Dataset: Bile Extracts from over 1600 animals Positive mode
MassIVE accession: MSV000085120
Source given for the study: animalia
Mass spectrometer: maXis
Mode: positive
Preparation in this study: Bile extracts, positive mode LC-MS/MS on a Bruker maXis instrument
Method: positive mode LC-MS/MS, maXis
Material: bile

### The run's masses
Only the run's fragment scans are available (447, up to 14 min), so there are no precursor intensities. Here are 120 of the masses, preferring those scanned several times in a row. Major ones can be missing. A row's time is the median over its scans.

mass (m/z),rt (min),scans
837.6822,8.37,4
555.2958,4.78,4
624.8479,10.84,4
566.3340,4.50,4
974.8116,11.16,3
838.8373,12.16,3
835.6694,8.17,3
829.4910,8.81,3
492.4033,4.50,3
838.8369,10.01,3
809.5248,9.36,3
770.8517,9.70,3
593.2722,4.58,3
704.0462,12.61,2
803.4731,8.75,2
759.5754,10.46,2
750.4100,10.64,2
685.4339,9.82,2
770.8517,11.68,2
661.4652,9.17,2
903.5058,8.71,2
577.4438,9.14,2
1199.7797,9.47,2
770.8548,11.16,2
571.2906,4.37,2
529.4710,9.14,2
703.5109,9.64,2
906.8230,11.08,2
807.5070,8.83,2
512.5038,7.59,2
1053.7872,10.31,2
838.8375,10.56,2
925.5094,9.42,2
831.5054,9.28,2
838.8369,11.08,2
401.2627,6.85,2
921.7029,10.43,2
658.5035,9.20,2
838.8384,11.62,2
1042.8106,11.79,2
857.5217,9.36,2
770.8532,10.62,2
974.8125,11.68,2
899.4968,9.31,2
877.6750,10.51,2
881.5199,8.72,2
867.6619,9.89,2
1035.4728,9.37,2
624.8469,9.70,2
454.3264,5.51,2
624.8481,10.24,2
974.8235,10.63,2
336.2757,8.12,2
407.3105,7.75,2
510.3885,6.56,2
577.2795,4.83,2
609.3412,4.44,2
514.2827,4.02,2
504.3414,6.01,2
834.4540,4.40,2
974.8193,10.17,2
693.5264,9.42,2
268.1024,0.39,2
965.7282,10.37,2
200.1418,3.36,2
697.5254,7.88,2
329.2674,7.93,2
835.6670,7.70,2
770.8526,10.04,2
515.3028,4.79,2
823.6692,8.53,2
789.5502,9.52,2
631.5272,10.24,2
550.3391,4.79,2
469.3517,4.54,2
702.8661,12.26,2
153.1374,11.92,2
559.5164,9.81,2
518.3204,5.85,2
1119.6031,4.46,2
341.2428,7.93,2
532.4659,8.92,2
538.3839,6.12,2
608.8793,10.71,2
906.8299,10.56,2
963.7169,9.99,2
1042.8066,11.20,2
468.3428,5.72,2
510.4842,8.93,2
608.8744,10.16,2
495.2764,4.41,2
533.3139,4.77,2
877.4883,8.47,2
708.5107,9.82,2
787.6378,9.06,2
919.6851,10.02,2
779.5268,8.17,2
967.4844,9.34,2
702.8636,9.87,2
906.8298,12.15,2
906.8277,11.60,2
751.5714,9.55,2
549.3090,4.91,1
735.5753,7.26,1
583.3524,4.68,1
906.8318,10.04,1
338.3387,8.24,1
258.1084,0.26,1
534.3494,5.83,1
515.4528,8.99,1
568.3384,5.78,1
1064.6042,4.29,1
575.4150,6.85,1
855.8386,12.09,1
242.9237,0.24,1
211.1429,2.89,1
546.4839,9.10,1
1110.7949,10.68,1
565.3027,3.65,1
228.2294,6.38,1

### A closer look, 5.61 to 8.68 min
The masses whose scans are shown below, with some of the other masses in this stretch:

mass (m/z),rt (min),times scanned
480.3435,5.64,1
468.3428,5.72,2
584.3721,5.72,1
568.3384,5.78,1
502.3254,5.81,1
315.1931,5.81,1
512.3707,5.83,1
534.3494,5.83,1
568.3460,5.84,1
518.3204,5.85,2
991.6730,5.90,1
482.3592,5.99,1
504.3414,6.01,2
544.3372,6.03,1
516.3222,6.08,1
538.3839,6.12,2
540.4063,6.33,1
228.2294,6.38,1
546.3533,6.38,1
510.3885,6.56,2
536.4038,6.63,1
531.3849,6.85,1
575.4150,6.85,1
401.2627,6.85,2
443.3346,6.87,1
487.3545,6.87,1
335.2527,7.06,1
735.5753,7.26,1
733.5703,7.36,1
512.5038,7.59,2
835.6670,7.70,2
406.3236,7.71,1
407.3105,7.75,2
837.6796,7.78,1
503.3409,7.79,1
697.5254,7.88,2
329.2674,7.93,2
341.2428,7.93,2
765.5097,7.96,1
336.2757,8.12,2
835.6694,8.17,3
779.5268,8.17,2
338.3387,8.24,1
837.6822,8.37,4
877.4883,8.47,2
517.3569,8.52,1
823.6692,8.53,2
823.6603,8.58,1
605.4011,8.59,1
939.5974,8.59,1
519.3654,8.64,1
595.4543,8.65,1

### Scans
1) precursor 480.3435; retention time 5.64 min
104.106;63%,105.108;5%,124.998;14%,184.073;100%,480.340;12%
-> C24H51NO6P+; most likely C24H50NO6P as [M+H]+. No structure assigned. Class: Glycerophospholipids.
Annotated peaks: m/z 104.106 C5H14NO+ | m/z 124.998 C2H6O4P+ | m/z 184.073 C5H15NO4P+ | m/z 480.340 C24H51NO6P+ (precursor)

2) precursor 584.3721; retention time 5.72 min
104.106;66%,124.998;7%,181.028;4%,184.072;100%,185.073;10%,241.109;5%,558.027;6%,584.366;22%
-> LPC 23:5, C31H54NO7P, [M+H]+; lysophosphatidylcholine by its class-specific fragments.
Annotated peaks: m/z 104.106 C5H14NO+ | m/z 124.998 C2H6O4P+ | m/z 184.072 C5H15NO4P+ | m/z 584.366 C31H55NO7P+ (precursor)

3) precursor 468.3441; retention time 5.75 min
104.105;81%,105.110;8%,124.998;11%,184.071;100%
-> A weak lead: LPC O-15:0, C23H50NO6P, [M+H]+.
Annotated peaks: m/z 104.105 C5H14NO+ | m/z 124.998 C2H6O4P+ | m/z 184.071 C5H15NO4P+

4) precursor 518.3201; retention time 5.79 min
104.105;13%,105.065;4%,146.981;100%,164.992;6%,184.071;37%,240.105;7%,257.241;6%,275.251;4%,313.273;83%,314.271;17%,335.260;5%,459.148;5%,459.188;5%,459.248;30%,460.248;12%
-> A weak lead: LPC 16:0, C24H50NO7P, [M+Na]+.
Annotated peaks: m/z 146.981 C2H5NaO4P+ | m/z 164.992 C2H7NaO5P+ | m/z 313.273 C19H37O3+ | m/z 314.271 C18H36NO3+ | m/z 335.260 C21H35O3+ | m/z 459.248 C21H41NaO7P+

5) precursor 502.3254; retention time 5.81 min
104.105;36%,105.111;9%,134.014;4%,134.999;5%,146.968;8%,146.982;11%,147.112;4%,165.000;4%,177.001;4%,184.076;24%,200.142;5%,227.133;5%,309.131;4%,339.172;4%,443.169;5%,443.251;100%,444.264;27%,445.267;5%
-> Level 3: C24H50NO6P | [M+Na]+ | LPC O-16:1 or isomer. The chain is known only by its carbons and double bonds. Compound class: ether lysophosphatidylcholine.
Annotated peaks: m/z 104.105 C5H14NO+ | m/z 146.982 C2H5NaO4P+ | m/z 443.251 C21H41NaO6P+

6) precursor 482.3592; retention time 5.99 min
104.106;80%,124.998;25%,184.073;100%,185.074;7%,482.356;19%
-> Likely the lipid LPC O-16:0 (C24H52NO6P, [M+H]+).
Annotated peaks: m/z 104.106 C5H14NO+ | m/z 184.073 C5H15NO4P+

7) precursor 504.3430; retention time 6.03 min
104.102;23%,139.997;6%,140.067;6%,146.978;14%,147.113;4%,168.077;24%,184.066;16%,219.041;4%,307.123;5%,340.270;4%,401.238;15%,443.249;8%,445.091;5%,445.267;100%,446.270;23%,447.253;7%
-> Comes out with scan 6, and the two masses fit one molecule, C24H52NO6P, as [M+H]+ there and [M+Na]+ here. A weak lead: LPC O-16:0, C24H52NO6P, [M+Na]+.
Annotated peaks: m/z 140.067 C5H11NNaO2+ | m/z 445.267 C21H43NaO6P+

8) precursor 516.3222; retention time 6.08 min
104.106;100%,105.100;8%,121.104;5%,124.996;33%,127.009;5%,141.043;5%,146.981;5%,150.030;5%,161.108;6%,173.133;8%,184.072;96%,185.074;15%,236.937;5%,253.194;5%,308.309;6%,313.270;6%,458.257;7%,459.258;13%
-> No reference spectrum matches. No formula scored well. Fragments with one fitting formula: 173.133 C13H17+, 104.106 C5H14NO+.

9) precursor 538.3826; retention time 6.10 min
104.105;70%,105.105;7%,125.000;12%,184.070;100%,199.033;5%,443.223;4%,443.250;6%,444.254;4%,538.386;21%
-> Composition C27H57NO7P+; not identified further. A better scan would help confirm this.

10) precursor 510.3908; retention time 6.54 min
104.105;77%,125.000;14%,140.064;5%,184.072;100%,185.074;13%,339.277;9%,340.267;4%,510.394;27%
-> C26H57NO6P+; most likely C26H56NO6P as [M+H]+. No structure assigned. Class: Glycerophospholipids. A better scan would help confirm this.
Annotated peaks: m/z 125.000 C2H6O4P+ | m/z 184.072 C5H15NO4P+

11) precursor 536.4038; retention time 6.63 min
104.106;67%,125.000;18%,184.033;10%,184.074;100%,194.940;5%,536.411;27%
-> A weak lead: LPC O-20:1, C28H58NO6P, [M+H]+.
Annotated peaks: m/z 104.106 C5H14NO+ | m/z 125.000 C2H6O4P+ | m/z 184.074 C5H15NO4P+ | m/z 536.411 C28H59NO6P+ (precursor)

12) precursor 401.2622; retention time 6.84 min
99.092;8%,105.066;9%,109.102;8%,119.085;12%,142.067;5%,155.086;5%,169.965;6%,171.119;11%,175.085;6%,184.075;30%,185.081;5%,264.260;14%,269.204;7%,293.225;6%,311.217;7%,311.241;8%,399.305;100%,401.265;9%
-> Best ion formula, uncertain: C23H38NaO4+. A better scan would help confirm this. Much of the strong signal is not assigned to this ion.

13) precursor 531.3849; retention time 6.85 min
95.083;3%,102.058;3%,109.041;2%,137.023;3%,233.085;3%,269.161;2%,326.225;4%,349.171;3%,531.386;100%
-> Best ion formula, uncertain: C27H56NaO8+. This ion alone may not settle the call.

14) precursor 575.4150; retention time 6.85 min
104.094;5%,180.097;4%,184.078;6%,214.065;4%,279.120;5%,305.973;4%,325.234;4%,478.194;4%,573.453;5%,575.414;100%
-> Best ion formula, uncertain: C30H60N2O6P+. A better scan would help confirm this.

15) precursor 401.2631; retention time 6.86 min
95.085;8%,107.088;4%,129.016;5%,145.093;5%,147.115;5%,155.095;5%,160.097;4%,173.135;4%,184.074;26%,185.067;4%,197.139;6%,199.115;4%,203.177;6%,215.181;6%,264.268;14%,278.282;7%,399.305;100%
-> Best ion formula, uncertain: C23H38NaO4+. A better scan would help confirm this. Much of the strong signal is not assigned to this ion.

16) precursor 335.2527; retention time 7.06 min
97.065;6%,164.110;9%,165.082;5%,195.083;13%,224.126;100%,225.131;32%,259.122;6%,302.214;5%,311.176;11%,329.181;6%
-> Composition C19H36NaO3+; not identified further. This ion alone may not settle the call. Much of the strong signal is not assigned to this ion.

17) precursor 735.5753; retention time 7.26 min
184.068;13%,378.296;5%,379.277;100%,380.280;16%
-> Composition C42H80NaO8+; not identified further. Much of the strong signal is not assigned to this ion.

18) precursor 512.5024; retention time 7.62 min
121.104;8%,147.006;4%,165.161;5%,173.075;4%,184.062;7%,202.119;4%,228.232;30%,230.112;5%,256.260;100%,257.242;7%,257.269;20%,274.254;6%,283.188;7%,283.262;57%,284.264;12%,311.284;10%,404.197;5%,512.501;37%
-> Composition C32H66NO3+; not identified further. A better scan would help confirm this.

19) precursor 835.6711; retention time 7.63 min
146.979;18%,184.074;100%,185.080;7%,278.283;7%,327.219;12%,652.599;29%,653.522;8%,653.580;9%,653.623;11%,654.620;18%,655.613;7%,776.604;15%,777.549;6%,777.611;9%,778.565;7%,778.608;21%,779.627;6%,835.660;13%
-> Best ion formula, uncertain: C49H92N2O6P+.
Annotated peaks: m/z 278.283 C19H36N+ | m/z 653.522 C39H74O5P+ | m/z 654.620 C44H80NO2+ | m/z 777.611 C47H86O6P+ | m/z 778.608 C46H85NO6P+ | m/z 835.660 C49H92N2O6P+ (precursor)

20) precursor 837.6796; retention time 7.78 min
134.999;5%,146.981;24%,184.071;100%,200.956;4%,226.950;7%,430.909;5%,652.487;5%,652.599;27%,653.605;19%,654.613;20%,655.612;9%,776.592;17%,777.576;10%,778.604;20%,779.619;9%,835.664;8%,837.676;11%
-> Best ion formula, uncertain: C47H95N2NaO6P+.

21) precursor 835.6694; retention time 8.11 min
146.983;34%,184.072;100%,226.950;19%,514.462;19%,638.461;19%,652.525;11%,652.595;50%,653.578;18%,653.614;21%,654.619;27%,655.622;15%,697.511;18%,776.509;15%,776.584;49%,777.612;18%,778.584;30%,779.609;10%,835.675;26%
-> Likely the lipid SM 44:4;O3 (C49H93N2O7P, [M+H-H2O]+).
Annotated peaks: m/z 146.983 C4H4O4P+ | m/z 184.072 C5H15NO4P+ | m/z 514.462 C34H60NO2+ | m/z 654.619 C44H80NO2+ | m/z 777.612 C47H86O6P+ | m/z 779.609 C45H84N2O6P+ | m/z 835.675 C49H92N2O6P+ (precursor)

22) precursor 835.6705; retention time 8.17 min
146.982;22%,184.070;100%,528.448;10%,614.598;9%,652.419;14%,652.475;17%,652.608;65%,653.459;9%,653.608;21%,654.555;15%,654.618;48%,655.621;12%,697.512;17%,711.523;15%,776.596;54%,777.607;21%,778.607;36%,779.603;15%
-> Best ion formula, uncertain: C47H93N2NaO6P+. A better scan would help confirm this.
Annotated peaks: m/z 653.459 C34H67N2NaO6P+ | m/z 776.596 C44H84NNaO6P+ | m/z 777.607 C45H87NaO6P+ | m/z 778.607 C44H86NNaO6P+ | m/z 779.603 C43H85N2NaO6P+

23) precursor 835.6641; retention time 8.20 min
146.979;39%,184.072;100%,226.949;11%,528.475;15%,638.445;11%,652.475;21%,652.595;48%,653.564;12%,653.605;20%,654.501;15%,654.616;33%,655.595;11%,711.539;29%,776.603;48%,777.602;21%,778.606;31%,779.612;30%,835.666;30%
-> C49H92N2O6P+; most likely C49H93N2O7P as [M+H-H2O]+. No structure assigned. Class: Sphingolipids.
Annotated peaks: m/z 184.072 C5H15NO4P+ | m/z 528.475 C35H62NO2+ | m/z 652.475 C37H67NO6P+ | m/z 654.616 C44H80NO2+ | m/z 711.539 C40H76N2O6P+ | m/z 778.606 C46H85NO6P+ | m/z 779.612 C45H84N2O6P+ | m/z 835.666 C49H92N2O6P+ (precursor)

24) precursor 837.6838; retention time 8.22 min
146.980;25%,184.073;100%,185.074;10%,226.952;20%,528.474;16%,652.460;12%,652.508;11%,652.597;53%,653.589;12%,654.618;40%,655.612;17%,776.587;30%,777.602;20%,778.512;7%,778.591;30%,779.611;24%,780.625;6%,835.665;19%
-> Best ion formula, uncertain: C49H94N2O6P+. Class: Sphingolipids.
Annotated peaks: m/z 184.073 C5H15NO4P+ | m/z 528.474 C35H62NO2+ | m/z 652.508 C38H71NO5P+ | m/z 652.597 C44H78NO2+ | m/z 653.589 C44H77O3+ | m/z 654.618 C44H80NO2+ | m/z 779.611 C45H84N2O6P+ | m/z 780.625 C46H87NO6P+

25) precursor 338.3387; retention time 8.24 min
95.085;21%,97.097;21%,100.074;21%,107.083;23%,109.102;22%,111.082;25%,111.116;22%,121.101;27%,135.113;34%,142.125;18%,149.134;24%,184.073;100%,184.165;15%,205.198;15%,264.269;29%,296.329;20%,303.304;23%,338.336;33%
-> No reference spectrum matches. No formula scored well. Mass differences fit H2O + NH3 to 303.304, C2H2O to 296.329. Fragments with one fitting formula: 121.101 C9H13+, 111.116 C8H15+, 111.082 C7H11O+, 109.102 C8H13+.

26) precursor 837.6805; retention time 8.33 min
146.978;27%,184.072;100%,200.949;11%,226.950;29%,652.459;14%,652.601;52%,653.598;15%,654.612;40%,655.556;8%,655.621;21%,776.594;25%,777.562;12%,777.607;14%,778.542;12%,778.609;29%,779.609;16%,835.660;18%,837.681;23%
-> Best ion formula, uncertain: C47H95N2NaO6P+. A better scan would help confirm this.
Annotated peaks: m/z 777.607 C45H87NaO6P+ | m/z 778.609 C44H86NNaO6P+ | m/z 779.609 C43H85N2NaO6P+ | m/z 837.681 C47H95N2NaO6P+ (precursor)

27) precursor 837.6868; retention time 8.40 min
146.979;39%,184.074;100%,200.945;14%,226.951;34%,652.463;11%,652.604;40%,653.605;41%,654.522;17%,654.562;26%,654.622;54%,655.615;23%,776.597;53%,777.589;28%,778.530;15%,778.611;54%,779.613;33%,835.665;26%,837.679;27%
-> Best ion formula, uncertain: C47H95N2NaO6P+. A better scan would help confirm this.
Annotated peaks: m/z 652.463 C35H68NNaO6P+ | m/z 778.611 C44H86NNaO6P+ | m/z 837.679 C47H95N2NaO6P+ (precursor)

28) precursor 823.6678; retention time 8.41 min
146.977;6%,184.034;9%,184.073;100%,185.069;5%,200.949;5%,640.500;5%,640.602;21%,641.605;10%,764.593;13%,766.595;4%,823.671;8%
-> Best ion formula, uncertain: C46H93N2NaO6P+.
Annotated peaks: m/z 764.593 C43H84NNaO6P+ | m/z 823.671 C46H93N2NaO6P+ (precursor)

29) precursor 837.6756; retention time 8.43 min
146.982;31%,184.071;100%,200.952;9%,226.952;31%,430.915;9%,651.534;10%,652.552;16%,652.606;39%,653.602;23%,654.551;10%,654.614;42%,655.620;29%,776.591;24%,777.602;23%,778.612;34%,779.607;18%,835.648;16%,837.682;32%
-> Best ion formula, uncertain: C47H95N2NaO6P+.
Annotated peaks: m/z 146.982 C2H5NaO4P+ | m/z 778.612 C44H86NNaO6P+ | m/z 779.607 C43H85N2NaO6P+ | m/z 837.682 C47H95N2NaO6P+ (precursor)

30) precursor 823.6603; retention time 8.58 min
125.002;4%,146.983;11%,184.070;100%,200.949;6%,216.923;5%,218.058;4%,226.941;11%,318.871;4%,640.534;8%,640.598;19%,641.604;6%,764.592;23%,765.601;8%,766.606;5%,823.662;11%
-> Best ion formula, uncertain: C46H93N2NaO6P+.

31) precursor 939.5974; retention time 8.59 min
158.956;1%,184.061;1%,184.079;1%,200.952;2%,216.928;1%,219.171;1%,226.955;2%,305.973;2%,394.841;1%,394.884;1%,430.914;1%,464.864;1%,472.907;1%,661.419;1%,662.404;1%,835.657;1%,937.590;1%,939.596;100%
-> Best ion formula, uncertain: C51H88O13P+. A better scan would help confirm this.

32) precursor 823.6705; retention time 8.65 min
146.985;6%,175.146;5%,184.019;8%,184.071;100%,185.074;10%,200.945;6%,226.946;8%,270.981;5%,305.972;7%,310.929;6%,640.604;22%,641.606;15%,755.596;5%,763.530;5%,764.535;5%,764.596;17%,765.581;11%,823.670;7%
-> Likely the lipid SM 43:4;O2 (C48H91N2O6P, [M+H]+). A better scan would help confirm this.
Annotated peaks: m/z 146.985 C4H4O4P+ | m/z 184.071 C5H15NO4P+ | m/z 640.604 C43H78NO2+ | m/z 764.596 C45H83NO6P+ | m/z 823.670 C48H92N2O6P+ (precursor)

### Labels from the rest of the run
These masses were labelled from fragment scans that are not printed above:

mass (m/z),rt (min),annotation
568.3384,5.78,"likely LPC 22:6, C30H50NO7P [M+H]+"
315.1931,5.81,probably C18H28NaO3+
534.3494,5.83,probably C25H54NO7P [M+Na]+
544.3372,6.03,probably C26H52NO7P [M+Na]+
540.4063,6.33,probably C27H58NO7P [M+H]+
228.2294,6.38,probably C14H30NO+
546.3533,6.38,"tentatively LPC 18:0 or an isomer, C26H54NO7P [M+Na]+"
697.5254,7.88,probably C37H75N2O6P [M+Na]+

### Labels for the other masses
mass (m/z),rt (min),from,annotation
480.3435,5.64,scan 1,probably C24H50NO6P [M+H]+
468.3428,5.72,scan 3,"tentatively LPC O-15:0, C23H50NO6P [M+H]+"
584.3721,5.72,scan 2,"LPC 23:5, C31H54NO7P [M+H]+"
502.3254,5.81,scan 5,"tentatively LPC O-16:1 or an isomer, C24H50NO6P [M+Na]+"
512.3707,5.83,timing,probably [M+H]+ of the molecule that gives 534.3494 (C25H54NO7P)
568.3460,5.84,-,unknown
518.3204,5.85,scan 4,"tentatively LPC 16:0, C24H50NO7P [M+Na]+"
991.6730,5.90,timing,probably [2M+H]+ of the molecule that gives 518.3204 (tentatively LPC 16:0)
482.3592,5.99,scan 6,"likely LPC O-16:0, C24H52NO6P [M+H]+"
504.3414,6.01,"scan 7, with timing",probably [M+Na]+ of the molecule that gives 482.3592 (likely LPC O-16:0)
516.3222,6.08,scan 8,unknown
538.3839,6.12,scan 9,probably C27H57NO7P+
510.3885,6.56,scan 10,probably C26H56NO6P [M+H]+
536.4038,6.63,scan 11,"tentatively LPC O-20:1, C28H58NO6P [M+H]+"
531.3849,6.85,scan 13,tentatively C27H56NaO8+
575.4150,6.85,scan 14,tentatively C30H60N2O6P+
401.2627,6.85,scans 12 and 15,tentatively C23H38NaO4+ (the spectrum may be mixed)
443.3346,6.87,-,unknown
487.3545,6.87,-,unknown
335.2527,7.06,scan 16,probably C19H36NaO3+ (the spectrum may be mixed)
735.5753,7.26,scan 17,probably C42H80NaO8+ (the spectrum may be mixed)
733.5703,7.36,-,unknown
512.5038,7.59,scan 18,probably C32H66NO3+
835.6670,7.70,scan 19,tentatively C49H92N2O6P+
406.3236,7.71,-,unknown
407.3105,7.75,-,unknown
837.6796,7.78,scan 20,tentatively C47H95N2NaO6P+
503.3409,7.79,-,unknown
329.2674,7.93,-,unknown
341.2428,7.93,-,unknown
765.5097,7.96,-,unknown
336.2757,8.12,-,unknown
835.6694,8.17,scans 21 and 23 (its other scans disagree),"likely SM 44:4;O3, C49H93N2O7P [M+H-H2O]+"
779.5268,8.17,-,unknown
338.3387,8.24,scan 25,unknown
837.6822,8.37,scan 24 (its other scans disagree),tentatively C49H94N2O6P+
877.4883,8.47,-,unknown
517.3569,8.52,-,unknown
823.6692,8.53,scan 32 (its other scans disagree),"likely SM 43:4;O2, C48H91N2O6P [M+H]+"
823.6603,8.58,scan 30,tentatively C46H93N2NaO6P+
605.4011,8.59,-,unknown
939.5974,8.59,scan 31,tentatively C51H88O13P+
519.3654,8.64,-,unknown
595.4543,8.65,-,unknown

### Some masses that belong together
- At 5.83 min, 2 masses probably come from one molecule, C25H54NO7P: 534.3494 [M+Na]+ and 512.3707 [M+H]+.
- At 5.85 min, 2 masses probably come from one molecule, tentatively LPC 16:0 (C24H50NO7P): 518.3204 [M+Na]+ and 991.6730 [2M+H]+.
- At 5.99 min, 2 masses probably come from one molecule, likely LPC O-16:0 (C24H52NO6P): 482.3592 [M+H]+ and 504.3414 [M+Na]+.